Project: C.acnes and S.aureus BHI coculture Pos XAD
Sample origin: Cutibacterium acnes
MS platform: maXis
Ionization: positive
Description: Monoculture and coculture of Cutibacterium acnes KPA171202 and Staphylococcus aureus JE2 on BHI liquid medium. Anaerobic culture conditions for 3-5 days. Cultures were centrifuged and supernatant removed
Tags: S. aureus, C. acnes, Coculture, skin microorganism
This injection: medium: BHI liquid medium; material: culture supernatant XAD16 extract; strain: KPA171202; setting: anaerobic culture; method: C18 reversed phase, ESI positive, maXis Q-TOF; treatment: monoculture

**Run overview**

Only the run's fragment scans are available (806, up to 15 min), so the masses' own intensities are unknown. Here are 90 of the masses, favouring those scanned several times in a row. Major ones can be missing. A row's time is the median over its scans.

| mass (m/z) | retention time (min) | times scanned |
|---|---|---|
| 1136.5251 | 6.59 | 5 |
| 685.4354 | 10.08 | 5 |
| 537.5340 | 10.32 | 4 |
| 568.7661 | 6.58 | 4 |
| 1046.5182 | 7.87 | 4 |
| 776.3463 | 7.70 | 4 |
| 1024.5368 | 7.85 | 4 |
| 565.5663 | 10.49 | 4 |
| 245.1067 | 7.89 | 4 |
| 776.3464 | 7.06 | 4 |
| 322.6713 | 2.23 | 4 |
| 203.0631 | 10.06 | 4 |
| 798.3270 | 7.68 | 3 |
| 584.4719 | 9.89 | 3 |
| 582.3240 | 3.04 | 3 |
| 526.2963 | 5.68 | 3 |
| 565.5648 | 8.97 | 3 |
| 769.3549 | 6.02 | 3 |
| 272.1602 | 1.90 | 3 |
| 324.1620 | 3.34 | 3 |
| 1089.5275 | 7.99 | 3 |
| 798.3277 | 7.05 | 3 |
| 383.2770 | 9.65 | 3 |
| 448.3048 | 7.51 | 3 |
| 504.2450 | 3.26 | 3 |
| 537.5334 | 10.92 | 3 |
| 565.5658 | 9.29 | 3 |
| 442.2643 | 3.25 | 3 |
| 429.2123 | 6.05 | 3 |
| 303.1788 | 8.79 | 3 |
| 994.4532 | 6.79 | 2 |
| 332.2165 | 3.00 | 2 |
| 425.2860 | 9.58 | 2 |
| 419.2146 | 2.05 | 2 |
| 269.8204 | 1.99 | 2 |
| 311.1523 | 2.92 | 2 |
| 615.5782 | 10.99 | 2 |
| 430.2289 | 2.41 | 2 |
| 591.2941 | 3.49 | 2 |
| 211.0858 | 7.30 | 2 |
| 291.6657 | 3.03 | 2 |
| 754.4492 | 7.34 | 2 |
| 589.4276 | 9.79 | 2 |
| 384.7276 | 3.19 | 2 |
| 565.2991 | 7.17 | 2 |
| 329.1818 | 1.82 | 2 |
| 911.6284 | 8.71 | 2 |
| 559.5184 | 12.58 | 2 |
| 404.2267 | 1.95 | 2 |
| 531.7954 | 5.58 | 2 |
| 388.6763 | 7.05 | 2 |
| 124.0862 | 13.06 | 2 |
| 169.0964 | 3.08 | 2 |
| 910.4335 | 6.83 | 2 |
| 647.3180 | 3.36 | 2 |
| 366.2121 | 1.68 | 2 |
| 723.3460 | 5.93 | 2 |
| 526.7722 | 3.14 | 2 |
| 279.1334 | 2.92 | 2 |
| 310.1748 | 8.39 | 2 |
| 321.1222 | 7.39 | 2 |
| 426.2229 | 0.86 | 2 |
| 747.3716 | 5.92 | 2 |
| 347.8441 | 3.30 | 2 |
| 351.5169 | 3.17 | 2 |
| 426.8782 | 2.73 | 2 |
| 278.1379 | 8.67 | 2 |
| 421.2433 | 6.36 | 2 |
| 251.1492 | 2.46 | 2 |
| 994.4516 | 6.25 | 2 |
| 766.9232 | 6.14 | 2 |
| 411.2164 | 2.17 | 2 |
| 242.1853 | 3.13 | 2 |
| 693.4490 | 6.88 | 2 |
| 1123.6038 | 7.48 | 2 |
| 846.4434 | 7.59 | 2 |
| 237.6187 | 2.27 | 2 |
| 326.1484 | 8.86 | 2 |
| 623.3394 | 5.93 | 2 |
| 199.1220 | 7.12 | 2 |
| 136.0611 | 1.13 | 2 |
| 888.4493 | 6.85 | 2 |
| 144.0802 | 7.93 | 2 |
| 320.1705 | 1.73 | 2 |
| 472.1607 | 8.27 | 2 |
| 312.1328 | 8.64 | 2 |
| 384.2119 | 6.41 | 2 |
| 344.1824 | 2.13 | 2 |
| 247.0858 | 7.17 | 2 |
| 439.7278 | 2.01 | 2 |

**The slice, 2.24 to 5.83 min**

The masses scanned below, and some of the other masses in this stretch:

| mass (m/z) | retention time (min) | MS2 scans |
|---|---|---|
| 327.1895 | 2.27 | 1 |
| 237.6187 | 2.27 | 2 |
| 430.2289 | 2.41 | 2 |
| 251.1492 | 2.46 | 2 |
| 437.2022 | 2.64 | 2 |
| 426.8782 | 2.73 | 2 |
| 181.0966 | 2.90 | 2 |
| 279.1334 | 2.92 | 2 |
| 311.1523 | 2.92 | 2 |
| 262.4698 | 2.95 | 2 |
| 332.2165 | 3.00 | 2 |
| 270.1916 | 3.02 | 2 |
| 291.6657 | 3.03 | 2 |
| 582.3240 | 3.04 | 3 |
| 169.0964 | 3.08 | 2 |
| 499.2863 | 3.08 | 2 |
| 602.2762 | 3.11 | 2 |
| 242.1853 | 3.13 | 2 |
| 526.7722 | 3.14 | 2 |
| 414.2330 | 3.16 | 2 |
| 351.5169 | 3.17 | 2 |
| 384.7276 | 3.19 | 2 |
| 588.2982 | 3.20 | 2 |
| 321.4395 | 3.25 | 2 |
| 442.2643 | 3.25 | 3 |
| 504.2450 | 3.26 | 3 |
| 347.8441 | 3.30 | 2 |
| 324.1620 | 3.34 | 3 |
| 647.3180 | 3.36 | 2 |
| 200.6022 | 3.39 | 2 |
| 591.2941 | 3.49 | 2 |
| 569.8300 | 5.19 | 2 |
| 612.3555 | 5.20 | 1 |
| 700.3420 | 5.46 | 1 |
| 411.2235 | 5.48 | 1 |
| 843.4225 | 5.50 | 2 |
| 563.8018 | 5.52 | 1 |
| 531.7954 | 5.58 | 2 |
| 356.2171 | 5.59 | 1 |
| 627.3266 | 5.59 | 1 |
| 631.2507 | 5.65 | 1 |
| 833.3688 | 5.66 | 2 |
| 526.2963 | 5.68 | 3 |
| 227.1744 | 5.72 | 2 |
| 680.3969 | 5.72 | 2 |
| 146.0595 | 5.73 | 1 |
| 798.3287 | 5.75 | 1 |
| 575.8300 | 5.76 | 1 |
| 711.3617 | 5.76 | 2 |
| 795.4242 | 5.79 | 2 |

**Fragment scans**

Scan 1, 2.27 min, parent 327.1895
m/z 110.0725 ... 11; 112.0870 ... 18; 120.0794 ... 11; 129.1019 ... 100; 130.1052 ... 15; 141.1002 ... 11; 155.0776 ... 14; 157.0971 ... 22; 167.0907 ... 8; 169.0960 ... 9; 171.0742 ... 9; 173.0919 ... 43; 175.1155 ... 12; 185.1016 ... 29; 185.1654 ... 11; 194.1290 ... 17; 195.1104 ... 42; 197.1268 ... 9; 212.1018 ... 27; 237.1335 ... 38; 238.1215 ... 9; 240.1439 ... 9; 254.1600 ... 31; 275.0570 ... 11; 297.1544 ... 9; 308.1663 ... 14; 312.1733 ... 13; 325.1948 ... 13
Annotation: Small ions: 129.1019 C6H13N2O+, 120.0794 C8H10N+.

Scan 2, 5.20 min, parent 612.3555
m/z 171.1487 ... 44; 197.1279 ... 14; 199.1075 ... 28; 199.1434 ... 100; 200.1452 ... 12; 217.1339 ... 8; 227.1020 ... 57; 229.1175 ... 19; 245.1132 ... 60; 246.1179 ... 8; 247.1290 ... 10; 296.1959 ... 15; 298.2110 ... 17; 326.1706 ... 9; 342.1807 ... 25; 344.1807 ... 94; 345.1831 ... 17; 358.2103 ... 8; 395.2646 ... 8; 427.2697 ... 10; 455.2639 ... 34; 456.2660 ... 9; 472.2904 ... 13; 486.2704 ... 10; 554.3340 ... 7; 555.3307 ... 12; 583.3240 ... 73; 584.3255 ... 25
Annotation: Small ions: 171.1487 C9H19N2O+.

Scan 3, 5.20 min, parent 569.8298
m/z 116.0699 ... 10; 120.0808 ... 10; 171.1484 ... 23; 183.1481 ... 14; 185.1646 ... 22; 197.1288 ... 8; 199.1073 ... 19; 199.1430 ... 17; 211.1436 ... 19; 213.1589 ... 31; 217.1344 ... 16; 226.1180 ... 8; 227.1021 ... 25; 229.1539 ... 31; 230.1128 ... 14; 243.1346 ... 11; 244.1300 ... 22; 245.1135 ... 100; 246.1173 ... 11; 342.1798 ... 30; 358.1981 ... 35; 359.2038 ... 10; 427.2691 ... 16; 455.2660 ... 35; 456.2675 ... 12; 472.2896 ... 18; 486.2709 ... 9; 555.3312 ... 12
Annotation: Small ions: 171.1484 C9H19N2O+, 120.0808 C8H10N+, 116.0699 C5H10NO2+.

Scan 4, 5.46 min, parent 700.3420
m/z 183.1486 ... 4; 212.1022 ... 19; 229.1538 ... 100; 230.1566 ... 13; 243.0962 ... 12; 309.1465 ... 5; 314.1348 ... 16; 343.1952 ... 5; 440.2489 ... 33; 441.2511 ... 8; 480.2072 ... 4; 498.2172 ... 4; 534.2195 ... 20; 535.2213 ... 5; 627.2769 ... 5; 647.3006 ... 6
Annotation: No annotation.

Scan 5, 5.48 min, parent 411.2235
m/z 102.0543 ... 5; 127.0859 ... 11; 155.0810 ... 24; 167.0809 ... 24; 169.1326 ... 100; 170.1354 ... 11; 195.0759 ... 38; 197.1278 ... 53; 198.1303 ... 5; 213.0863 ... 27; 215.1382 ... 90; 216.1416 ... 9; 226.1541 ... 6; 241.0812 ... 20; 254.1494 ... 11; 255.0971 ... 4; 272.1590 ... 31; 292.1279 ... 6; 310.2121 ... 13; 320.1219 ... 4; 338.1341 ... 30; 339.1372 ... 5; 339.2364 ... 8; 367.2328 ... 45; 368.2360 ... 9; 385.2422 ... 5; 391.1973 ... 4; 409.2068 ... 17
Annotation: Mass differences fit CO2 to 367.2328. Small ions: 169.1326 C9H17N2O+, 167.0809 C8H11N2O2+, 155.0810 C7H11N2O2+, 127.0859 C6H11N2O+.

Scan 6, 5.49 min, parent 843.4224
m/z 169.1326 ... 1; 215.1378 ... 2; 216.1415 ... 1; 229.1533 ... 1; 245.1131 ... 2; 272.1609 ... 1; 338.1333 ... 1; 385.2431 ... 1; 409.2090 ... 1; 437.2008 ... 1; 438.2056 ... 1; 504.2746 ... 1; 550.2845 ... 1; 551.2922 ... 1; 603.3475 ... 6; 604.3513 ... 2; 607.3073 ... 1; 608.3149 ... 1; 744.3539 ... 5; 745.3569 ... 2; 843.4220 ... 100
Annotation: Tentative composition C38H60N8NaO12+. Another ion of the same compound would help confirm this.
Peak assignments:
169.1326 C9H17N2O+
215.1378 C10H19N2O3+
229.1533 C11H21N2O3+
744.3539 C35H50N7O11+
843.4220 C38H60N8NaO12+ (precursor)

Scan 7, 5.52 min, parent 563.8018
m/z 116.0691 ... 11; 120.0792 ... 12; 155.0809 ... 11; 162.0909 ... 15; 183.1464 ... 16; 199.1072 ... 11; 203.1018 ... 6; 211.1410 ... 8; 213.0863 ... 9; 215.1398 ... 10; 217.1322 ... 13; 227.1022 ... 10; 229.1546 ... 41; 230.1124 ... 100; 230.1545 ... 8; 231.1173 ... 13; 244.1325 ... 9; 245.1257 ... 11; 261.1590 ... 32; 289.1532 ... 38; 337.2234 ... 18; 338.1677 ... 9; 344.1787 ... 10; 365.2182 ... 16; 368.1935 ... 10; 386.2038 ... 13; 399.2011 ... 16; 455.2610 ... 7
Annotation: Small ions: 155.0809 C7H11N2O2+.

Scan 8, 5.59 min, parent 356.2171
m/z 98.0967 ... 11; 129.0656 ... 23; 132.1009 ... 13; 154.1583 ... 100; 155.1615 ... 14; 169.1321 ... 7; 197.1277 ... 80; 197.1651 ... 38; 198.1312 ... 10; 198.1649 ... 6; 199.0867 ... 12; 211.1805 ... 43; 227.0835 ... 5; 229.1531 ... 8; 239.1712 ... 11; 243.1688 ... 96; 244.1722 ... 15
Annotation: Tentative composition C17H30N3O5+.
Peak assignments:
98.0967 C6H12N+
129.0656 C5H9N2O2+
132.1009 C6H14NO2+
154.1583 C10H20N+
169.1321 C9H17N2O+
197.1277 C10H17N2O2+
229.1531 C11H21N2O3+
243.1688 C12H23N2O3+

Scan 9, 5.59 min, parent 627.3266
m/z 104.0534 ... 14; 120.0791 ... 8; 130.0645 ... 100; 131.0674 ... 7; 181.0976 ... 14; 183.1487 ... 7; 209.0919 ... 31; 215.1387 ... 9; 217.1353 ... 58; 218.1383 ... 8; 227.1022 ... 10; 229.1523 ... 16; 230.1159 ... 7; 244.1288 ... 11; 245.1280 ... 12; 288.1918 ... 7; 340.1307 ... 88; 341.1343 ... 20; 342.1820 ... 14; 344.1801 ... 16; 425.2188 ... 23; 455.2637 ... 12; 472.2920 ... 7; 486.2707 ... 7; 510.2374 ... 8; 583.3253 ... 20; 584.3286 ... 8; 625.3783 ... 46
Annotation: Small ions: 130.0645 C9H8N+. Commonly read as 130.0645 (indole methylene), though other structures fit.

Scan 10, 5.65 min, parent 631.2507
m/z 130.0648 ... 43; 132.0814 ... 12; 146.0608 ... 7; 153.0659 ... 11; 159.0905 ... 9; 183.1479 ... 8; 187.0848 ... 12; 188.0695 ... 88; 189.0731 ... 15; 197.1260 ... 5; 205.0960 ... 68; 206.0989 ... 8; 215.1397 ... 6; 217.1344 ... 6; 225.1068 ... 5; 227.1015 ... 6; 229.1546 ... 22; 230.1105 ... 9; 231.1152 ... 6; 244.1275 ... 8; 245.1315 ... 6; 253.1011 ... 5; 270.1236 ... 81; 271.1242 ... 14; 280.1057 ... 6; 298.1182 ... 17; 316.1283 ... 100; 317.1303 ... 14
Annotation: Tentative composition C32H35N6O8+.
Peak assignments:
130.0648 C9H8N+
153.0659 C7H9N2O2+
159.0905 C10H11N2+
183.1479 C10H19N2O+
187.0848 C11H11N2O+
188.0695 C11H10NO2+
205.0960 C11H13N2O2+
225.1068 C7H17N2O6+
227.1015 C10H15N2O4+
229.1546 C11H21N2O3+
231.1152 C18H15+
244.1275 C10H18N3O4+
245.1315 C19H17+
280.1057 C16H14N3O2+
316.1283 C16H18N3O4+

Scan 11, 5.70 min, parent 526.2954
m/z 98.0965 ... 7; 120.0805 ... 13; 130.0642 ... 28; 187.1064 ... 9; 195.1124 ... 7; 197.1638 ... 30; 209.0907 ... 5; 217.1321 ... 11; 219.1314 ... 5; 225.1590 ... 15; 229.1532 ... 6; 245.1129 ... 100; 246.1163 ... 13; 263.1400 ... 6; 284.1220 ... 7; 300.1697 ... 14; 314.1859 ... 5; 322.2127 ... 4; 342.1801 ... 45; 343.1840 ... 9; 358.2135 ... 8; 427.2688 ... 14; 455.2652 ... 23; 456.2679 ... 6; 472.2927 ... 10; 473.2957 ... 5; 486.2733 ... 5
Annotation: Small ions: 130.0642 C9H8N+, 120.0805 C8H10N+, 98.0965 C6H12N+. Commonly read as 130.0642 (indole methylene), though other structures fit.

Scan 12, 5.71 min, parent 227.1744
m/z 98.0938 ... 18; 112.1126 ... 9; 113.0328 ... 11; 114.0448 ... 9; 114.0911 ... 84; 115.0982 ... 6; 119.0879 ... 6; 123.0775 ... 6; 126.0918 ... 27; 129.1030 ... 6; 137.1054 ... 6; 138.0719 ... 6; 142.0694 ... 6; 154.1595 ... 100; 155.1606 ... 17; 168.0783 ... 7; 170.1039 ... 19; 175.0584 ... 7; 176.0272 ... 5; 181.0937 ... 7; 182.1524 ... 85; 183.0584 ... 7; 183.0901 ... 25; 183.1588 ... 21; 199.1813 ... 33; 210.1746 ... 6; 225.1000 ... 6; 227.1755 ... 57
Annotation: Tentative composition C12H23N2O2+. This spectrum alone may not be enough to confirm it.

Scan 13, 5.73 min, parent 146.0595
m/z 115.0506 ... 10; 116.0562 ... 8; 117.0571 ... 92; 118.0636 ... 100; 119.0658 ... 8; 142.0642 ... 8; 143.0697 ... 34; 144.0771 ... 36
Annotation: Ion formula C9H8NO+; adduct and structure open. This scan alone may not settle the call.
Peak assignments:
117.0571 C8H7N+•
118.0636 C8H8N+ (CO lost)

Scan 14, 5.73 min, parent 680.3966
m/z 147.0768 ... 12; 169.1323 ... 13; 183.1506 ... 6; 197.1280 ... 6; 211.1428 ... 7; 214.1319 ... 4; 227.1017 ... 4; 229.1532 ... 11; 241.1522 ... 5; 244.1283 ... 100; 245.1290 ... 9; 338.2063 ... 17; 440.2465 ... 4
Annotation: Ion C32H54N7O9+, likely [M+H]+ of C32H53N7O9; structure open.
Peak assignments:
169.1323 C9H17N2O+
197.1280 C10H17N2O2+
211.1428 C11H19N2O2+
214.1319 C13H16N3+
229.1532 C11H21N2O3+
440.2465 C20H34N5O6+

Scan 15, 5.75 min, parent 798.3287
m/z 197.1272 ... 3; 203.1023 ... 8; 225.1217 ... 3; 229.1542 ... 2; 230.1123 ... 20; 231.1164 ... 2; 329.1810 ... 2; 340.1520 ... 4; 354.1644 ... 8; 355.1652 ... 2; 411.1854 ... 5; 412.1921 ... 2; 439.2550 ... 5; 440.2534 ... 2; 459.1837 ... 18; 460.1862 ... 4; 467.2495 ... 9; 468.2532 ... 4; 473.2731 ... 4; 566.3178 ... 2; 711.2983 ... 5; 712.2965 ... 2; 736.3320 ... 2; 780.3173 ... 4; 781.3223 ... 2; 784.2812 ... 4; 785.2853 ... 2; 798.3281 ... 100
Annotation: Mass differences fit H2O to 780.3173.

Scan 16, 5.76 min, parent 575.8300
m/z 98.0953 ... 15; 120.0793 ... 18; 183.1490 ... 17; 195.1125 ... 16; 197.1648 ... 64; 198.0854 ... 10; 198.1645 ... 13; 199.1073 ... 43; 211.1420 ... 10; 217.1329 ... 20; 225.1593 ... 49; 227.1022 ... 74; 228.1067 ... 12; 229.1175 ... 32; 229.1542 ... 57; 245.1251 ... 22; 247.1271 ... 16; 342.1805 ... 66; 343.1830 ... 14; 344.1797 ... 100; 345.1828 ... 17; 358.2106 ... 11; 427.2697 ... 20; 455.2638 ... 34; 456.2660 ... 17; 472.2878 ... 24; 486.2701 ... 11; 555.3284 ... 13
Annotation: Small ions: 120.0793 C8H10N+, 98.0953 C6H12N+. Commonly read as 120.0793 (phenylalanine immonium), though other structures fit.

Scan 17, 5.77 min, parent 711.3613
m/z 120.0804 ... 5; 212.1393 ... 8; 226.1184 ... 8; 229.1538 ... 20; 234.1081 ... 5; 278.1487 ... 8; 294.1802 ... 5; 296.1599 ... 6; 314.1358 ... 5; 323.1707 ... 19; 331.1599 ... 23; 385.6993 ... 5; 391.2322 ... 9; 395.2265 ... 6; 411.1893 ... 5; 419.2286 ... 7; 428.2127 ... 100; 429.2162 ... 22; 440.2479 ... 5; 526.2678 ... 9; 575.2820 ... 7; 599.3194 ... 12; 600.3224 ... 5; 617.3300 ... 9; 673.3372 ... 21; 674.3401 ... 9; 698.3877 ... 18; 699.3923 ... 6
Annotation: Tentative formulas, best first: C42H51N2O8+ 0.08. Small ions: 120.0804 C8H10N+.

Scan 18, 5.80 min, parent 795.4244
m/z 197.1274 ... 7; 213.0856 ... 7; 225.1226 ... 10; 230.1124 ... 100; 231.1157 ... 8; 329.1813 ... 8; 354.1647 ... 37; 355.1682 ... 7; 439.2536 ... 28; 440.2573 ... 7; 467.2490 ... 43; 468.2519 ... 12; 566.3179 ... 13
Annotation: Ion C36H59N8O12+, likely [M+H]+ of C36H58N8O12; structure open.
Chance of each structure for C36H58N8O12 [M+H]+:
CCC(C)C(NC(=O)C(CCC(=O)O)NC(=O)C(CC(C)C)NC(=O)C1CCC(=O)N1)C(=O)NC(C(=O)N1CCCC1C(=O)NC(CC(N)=O)C(=O)O)C(C)C (in silico) (0.08)
CCC(C)C(NC(=O)C1CCC(=O)N1)C(=O)NC(CCC(=O)O)C(=O)NC(C(=O)NC(C(=O)N1CCCC1C(=O)NC(CC(N)=O)C(=O)O)C(C)C)C(C)CC (in silico) (0.03)
something else (0.89)
Peak assignments:
197.1274 C10H17N2O2+
213.0856 C9H13N2O4+
225.1226 C11H17N2O3+
230.1124 C9H16N3O4+

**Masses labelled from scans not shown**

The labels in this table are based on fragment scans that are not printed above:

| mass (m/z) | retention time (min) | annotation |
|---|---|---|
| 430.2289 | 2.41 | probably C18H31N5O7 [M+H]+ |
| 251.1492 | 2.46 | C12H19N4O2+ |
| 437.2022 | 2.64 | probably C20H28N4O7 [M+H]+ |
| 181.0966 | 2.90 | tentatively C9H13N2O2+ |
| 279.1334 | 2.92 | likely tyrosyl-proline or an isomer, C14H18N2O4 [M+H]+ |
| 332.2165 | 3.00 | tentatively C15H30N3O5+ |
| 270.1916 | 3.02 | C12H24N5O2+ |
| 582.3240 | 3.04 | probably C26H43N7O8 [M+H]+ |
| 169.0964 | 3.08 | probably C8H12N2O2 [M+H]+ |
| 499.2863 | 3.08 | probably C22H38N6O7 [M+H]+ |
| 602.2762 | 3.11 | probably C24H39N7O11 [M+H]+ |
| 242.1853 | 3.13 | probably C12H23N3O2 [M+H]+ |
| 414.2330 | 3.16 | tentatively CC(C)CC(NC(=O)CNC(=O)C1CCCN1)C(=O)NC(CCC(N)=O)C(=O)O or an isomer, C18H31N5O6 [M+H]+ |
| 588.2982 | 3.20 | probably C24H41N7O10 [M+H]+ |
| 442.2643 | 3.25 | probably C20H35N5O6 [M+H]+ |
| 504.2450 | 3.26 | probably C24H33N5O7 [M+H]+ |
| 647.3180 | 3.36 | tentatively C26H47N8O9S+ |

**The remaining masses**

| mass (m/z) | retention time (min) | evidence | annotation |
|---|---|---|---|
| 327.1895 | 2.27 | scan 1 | unlabelled |
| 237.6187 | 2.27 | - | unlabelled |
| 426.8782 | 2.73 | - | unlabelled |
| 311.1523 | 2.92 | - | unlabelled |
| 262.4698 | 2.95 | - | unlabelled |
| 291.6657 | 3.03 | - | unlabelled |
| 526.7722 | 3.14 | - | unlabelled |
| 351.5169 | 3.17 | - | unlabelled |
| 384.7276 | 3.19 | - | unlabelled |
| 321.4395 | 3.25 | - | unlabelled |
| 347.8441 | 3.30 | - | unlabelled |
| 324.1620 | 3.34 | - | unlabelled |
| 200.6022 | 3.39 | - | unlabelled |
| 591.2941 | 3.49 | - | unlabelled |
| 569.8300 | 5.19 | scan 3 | unlabelled |
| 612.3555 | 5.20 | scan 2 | unlabelled |
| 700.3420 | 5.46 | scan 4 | unlabelled |
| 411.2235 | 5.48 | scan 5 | unlabelled |
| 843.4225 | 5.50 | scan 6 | tentatively C38H60N8NaO12+ |
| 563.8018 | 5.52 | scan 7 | unlabelled |
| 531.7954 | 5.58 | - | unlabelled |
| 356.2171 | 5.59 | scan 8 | tentatively C17H30N3O5+ |
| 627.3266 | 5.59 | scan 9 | unlabelled |
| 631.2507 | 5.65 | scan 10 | tentatively C32H35N6O8+ |
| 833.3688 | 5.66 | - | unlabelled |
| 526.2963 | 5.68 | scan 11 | unlabelled |
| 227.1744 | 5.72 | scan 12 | tentatively C12H23N2O2+ |
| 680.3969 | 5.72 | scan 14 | probably C32H53N7O9 [M+H]+ |
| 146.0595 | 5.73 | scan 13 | probably C9H8NO+ |
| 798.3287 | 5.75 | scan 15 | unlabelled |
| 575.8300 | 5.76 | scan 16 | unlabelled |
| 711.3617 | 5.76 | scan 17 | unlabelled |
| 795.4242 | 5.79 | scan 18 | probably C36H58N8O12 [M+H]+ |